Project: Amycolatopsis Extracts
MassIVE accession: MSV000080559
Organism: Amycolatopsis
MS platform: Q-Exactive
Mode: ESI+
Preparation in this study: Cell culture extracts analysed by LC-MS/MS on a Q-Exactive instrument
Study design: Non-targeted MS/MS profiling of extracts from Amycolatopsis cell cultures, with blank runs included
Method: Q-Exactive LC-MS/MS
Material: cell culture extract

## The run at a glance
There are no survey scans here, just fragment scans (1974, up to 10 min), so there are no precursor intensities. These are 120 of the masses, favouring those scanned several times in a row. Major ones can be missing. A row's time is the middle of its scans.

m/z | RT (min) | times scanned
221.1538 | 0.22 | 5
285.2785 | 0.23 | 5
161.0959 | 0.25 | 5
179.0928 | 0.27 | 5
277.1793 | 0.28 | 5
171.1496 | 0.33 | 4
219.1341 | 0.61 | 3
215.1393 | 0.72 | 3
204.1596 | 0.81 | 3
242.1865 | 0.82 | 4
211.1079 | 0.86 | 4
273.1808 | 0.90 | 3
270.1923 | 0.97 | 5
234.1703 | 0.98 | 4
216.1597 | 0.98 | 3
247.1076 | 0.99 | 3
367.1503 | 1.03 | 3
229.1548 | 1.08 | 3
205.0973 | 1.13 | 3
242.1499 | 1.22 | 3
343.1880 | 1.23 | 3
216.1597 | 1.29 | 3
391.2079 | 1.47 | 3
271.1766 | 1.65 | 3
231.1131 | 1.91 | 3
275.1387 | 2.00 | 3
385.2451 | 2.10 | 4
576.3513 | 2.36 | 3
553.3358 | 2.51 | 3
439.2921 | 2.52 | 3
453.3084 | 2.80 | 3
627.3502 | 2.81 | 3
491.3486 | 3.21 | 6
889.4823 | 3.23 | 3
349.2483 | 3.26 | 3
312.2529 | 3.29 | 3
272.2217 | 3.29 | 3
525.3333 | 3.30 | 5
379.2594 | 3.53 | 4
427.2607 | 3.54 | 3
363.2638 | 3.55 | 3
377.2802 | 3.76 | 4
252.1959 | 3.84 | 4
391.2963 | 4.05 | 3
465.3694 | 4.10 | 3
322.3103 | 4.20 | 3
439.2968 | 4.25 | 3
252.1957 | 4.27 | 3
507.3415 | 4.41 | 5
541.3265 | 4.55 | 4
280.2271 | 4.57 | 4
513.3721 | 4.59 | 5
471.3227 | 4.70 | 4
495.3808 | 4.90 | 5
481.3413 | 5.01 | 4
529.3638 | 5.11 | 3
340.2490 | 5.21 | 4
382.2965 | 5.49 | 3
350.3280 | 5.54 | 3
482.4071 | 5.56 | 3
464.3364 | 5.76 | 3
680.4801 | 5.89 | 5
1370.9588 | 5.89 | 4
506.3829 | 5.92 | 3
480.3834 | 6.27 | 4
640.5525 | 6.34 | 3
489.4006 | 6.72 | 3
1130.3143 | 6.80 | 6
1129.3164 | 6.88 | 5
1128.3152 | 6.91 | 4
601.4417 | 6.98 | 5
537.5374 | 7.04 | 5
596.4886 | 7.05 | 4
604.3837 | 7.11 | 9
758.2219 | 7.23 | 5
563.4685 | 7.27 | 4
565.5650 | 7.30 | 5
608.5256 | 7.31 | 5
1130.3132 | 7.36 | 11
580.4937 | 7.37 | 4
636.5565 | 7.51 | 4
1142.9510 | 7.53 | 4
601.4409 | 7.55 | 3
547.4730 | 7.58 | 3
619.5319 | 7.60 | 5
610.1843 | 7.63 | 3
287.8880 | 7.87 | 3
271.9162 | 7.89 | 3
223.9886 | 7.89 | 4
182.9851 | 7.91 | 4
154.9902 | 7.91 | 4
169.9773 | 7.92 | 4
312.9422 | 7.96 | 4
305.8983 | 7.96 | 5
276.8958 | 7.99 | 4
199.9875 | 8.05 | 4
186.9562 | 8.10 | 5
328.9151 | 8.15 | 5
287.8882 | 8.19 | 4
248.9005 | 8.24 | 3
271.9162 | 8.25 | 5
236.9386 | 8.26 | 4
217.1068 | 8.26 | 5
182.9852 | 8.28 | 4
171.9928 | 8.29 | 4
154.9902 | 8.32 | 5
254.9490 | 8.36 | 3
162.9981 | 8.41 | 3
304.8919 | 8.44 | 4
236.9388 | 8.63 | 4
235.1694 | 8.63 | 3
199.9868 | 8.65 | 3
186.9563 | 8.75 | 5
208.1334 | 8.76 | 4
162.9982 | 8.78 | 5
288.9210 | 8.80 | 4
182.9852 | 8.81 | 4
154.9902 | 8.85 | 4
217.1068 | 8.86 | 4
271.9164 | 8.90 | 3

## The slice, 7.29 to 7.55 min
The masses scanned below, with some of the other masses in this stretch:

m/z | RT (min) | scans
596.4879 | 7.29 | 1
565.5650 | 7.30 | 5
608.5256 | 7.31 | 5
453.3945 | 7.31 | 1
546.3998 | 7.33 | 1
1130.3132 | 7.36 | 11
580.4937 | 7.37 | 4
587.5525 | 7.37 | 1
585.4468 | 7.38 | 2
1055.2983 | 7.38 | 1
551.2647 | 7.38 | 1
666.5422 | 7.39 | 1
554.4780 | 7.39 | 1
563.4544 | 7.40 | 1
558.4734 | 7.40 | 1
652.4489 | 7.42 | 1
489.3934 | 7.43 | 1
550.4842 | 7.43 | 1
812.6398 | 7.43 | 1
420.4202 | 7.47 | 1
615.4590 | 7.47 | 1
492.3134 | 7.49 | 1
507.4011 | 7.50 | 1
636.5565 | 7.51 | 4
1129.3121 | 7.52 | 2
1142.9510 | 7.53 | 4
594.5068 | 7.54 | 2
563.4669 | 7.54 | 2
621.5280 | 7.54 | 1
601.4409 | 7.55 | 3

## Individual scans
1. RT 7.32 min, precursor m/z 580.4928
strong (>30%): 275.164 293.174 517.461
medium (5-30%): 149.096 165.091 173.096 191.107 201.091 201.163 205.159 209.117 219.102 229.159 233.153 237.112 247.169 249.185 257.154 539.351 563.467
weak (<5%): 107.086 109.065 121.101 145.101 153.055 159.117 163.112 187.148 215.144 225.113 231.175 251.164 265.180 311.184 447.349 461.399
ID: Ion C35H66NO5+, likely [M+NH4]+ of C35H62O5; structure open.
Peak formulas, by exact mass:
m/z 107.086 C8H11+
m/z 149.096 C10H13O+
m/z 163.112 C11H15O+
m/z 165.091 C10H13O2+
m/z 173.096 C12H13O+
m/z 191.107 C12H15O2+
m/z 201.091 C13H13O2+
m/z 201.163 C15H21+
m/z 205.159 C14H21O+
m/z 209.117 C12H17O3+
m/z 219.102 C13H15O3+
m/z 229.159 C16H21O+
m/z 233.153 C15H21O2+
m/z 237.112 C13H17O4+
m/z 247.169 C16H23O2+
m/z 249.185 C16H25O2+
m/z 257.154 C17H21O2+
m/z 275.164 C17H23O3+
m/z 293.174 C17H25O4+
m/z 311.184 C17H27O5+
m/z 461.399 C30H53O3+
m/z 517.461 C34H61O3+
m/z 563.467 C35H63O5+

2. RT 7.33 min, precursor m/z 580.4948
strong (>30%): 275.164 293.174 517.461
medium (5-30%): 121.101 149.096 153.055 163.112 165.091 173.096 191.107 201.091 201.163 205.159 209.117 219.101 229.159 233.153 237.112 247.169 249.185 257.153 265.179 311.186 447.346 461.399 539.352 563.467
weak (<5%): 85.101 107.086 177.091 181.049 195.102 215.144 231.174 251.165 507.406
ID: Ion C35H66NO5+, likely [M+NH4]+ of C35H62O5; structure open.
Peak formulas, by exact mass:
m/z 107.086 C8H11+
m/z 121.101 C9H13+
m/z 149.096 C10H13O+
m/z 153.055 C8H9O3+
m/z 163.112 C11H15O+
m/z 165.091 C10H13O2+
m/z 173.096 C12H13O+
m/z 181.049 C9H9O4+
m/z 191.107 C12H15O2+
m/z 195.102 C11H15O3+
m/z 201.091 C13H13O2+
m/z 201.163 C15H21+
m/z 205.159 C14H21O+
m/z 209.117 C12H17O3+
m/z 215.144 C15H19O+
m/z 219.101 C13H15O3+
m/z 229.159 C16H21O+
m/z 233.153 C15H21O2+
m/z 237.112 C13H17O4+
m/z 247.169 C16H23O2+
m/z 249.185 C16H25O2+
m/z 251.165 C15H23O3+
m/z 257.153 C17H21O2+
m/z 265.179 C16H25O3+
m/z 275.164 C17H23O3+
m/z 293.174 C17H25O4+
m/z 311.186 C17H27O5+
m/z 461.399 C30H53O3+
m/z 507.406 C31H55O5+
m/z 517.461 C34H61O3+
m/z 563.467 C35H63O5+

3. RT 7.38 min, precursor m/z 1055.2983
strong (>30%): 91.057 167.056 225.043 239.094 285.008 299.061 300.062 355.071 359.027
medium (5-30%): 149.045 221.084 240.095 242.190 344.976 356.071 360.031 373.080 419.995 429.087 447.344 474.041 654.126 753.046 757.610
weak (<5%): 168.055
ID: Reads as siloxane background ion.

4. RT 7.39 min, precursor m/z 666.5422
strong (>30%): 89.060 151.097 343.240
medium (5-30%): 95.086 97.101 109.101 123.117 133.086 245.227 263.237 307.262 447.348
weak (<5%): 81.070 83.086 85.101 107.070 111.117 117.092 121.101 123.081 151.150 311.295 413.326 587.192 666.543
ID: By mass alone: 123.117 C9H15+, 109.101 C8H13+, 97.101 C7H13+, 95.086 C7H11+, 89.060 C4H9O2+. Often a marker: 89.060 (polyethylene glycol unit); isomers are possible. No confident formula. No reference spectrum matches.

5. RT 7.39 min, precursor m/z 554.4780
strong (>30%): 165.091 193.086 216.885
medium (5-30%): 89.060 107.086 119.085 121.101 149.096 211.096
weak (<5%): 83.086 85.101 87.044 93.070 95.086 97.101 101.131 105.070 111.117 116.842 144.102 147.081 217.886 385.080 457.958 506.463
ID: Ion C33H64NO5+, likely [M+NH4]+ of C33H60O5; structure open.
Peak formulas, by exact mass:
m/z 107.086 C8H11+
m/z 119.085 C9H11+
m/z 121.101 C9H13+
m/z 147.081 C10H11O+
m/z 149.096 C10H13O+
m/z 165.091 C10H13O2+
m/z 193.086 C11H13O3+
m/z 211.096 C11H15O4+

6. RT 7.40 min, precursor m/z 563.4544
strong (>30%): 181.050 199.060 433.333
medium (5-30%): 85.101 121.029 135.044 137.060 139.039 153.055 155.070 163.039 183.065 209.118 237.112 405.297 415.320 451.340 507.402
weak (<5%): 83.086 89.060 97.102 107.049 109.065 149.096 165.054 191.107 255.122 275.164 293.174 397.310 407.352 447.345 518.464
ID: By mass alone: 153.055 C8H9O3+, 85.101 C6H13+. No confident formula. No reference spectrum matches.

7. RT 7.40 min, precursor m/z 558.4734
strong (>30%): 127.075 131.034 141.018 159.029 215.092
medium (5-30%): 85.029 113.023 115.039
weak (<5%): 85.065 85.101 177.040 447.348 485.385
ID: Ion C32H64NO6+, likely [M+NH4]+ of C32H60O6; structure open. Class: Fatty Acyls.
Peak formulas, by exact mass:
m/z 85.029 C4H5O2+
m/z 113.023 C5H5O3+
m/z 115.039 C5H7O3+
m/z 127.075 C7H11O2+
m/z 131.034 C5H7O4+
m/z 141.018 C6H5O4+
m/z 159.029 C6H7O5+
m/z 215.092 C10H15O5+

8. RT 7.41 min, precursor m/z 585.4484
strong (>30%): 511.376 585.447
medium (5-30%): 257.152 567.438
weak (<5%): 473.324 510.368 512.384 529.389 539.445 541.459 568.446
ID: Comes out with scan 1, and together they fit one molecule, C35H62O5, as [M+NH4]+ there and [M+Na]+ here. Without that clue: Neutral losses: H2O to 567.438. Tentative formulas, best first: C35H62NaO5+, score 0.42. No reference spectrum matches.

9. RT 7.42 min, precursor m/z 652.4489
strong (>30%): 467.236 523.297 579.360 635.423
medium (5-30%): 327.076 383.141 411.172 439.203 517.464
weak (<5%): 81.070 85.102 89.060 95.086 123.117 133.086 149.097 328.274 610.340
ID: Neutral losses: NH3 to 635.423. Tentative formulas, best first: C40H63NO4P+, score 0.10. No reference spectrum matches.

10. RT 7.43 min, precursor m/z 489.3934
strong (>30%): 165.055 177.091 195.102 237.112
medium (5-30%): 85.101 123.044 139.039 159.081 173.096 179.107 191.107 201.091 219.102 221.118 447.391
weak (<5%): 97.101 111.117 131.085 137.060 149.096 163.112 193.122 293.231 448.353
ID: By mass alone: 139.039 C7H7O3+, 85.101 C6H13+. No confident formula. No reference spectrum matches.

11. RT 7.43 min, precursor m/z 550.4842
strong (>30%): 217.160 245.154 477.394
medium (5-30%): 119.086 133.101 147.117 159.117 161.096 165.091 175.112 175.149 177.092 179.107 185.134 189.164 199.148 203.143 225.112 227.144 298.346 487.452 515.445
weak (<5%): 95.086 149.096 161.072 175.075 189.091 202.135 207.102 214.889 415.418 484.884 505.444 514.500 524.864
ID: Ion formula C34H64NO4+; adduct and structure open.
Peak formulas, by exact mass:
m/z 119.086 C9H11+
m/z 133.101 C10H13+
m/z 147.117 C11H15+
m/z 159.117 C12H15+
m/z 161.096 C11H13O+
m/z 165.091 C10H13O2+
m/z 175.112 C12H15O+
m/z 175.149 C13H19+
m/z 177.092 C11H13O2+
m/z 179.107 C11H15O2+
m/z 185.134 C14H17+
m/z 189.164 C14H21+
m/z 199.148 C15H19+
m/z 203.143 C14H19O+
m/z 207.102 C12H15O3+
m/z 217.160 C15H21O+
m/z 225.112 C12H17O4+
m/z 227.144 C16H19O+
m/z 245.154 C16H21O2+
m/z 298.346 C20H44N+
m/z 477.394 C30H53O4+
m/z 487.452 C33H59O2+
m/z 515.445 C34H59O3+

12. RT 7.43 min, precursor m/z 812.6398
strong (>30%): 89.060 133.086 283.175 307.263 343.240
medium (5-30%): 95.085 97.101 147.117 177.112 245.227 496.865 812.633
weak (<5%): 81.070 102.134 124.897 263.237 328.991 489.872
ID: By mass alone: 147.117 C11H15+, 97.101 C7H13+, 95.085 C7H11+, 89.060 C4H9O2+. Often a marker: 89.060 (polyethylene glycol unit); isomers are possible. No confident formula. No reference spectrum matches.

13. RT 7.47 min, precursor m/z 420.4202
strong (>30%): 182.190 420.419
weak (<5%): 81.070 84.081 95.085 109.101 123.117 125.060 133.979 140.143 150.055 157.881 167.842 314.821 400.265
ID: Ion formula C28H54NO+; adduct and structure open.
Peak formulas, by exact mass:
m/z 81.070 C6H9+
m/z 95.085 C7H11+
m/z 109.101 C8H13+
m/z 123.117 C9H15+
m/z 182.190 C12H24N+
m/z 420.419 precursor

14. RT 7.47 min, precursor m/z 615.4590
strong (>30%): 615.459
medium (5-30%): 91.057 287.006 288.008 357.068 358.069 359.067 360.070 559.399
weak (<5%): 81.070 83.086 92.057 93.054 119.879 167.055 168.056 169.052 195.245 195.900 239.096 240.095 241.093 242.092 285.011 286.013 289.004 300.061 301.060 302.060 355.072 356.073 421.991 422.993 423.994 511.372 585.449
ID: Ion formula C36H64NaO6+; adduct and structure open. A better scan would help confirm this.

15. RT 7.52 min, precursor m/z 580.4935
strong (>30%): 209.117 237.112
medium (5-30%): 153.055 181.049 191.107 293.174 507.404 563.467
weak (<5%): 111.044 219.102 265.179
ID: Ion C35H66NO5+, likely [M+NH4]+ of C35H62O5; structure open.
Peak formulas, by exact mass:
m/z 153.055 C8H9O3+
m/z 181.049 C9H9O4+
m/z 191.107 C12H15O2+
m/z 209.117 C12H17O3+
m/z 237.112 C13H17O4+
m/z 293.174 C17H25O4+
m/z 507.404 C31H55O5+
m/z 563.467 C35H63O5+

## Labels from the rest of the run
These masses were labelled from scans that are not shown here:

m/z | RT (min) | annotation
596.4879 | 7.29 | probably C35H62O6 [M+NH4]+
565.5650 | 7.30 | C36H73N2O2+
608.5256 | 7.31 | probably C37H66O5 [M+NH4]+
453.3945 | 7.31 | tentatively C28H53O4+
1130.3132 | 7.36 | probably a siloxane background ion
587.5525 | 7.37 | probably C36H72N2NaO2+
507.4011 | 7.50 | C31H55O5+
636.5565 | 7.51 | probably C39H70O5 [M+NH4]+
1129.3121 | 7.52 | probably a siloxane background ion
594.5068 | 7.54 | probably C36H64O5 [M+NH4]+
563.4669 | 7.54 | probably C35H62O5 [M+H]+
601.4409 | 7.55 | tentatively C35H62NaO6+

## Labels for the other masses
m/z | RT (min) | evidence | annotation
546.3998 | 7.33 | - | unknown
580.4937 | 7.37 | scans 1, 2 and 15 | probably C35H62O5 [M+NH4]+
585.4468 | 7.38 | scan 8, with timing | probably [M+Na]+ of the molecule that gives 580.4937 (C35H62O5)
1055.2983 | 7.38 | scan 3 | probably a siloxane background ion
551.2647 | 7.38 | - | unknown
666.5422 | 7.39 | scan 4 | unknown
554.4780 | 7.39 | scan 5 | probably C33H60O5 [M+NH4]+
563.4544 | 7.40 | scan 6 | unknown
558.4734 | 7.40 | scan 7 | probably C32H60O6 [M+NH4]+
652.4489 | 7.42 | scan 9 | unknown
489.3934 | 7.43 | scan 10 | unknown
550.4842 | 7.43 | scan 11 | C34H64NO4+
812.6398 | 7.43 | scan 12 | unknown
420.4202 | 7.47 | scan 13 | C28H54NO+
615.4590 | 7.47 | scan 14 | probably C36H64NaO6+
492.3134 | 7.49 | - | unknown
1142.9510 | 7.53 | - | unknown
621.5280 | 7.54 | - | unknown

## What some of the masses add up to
- At 7.37 min, 2 masses probably come from one molecule, C35H62O5: 580.4937 [M+NH4]+ and 585.4468 [M+Na]+.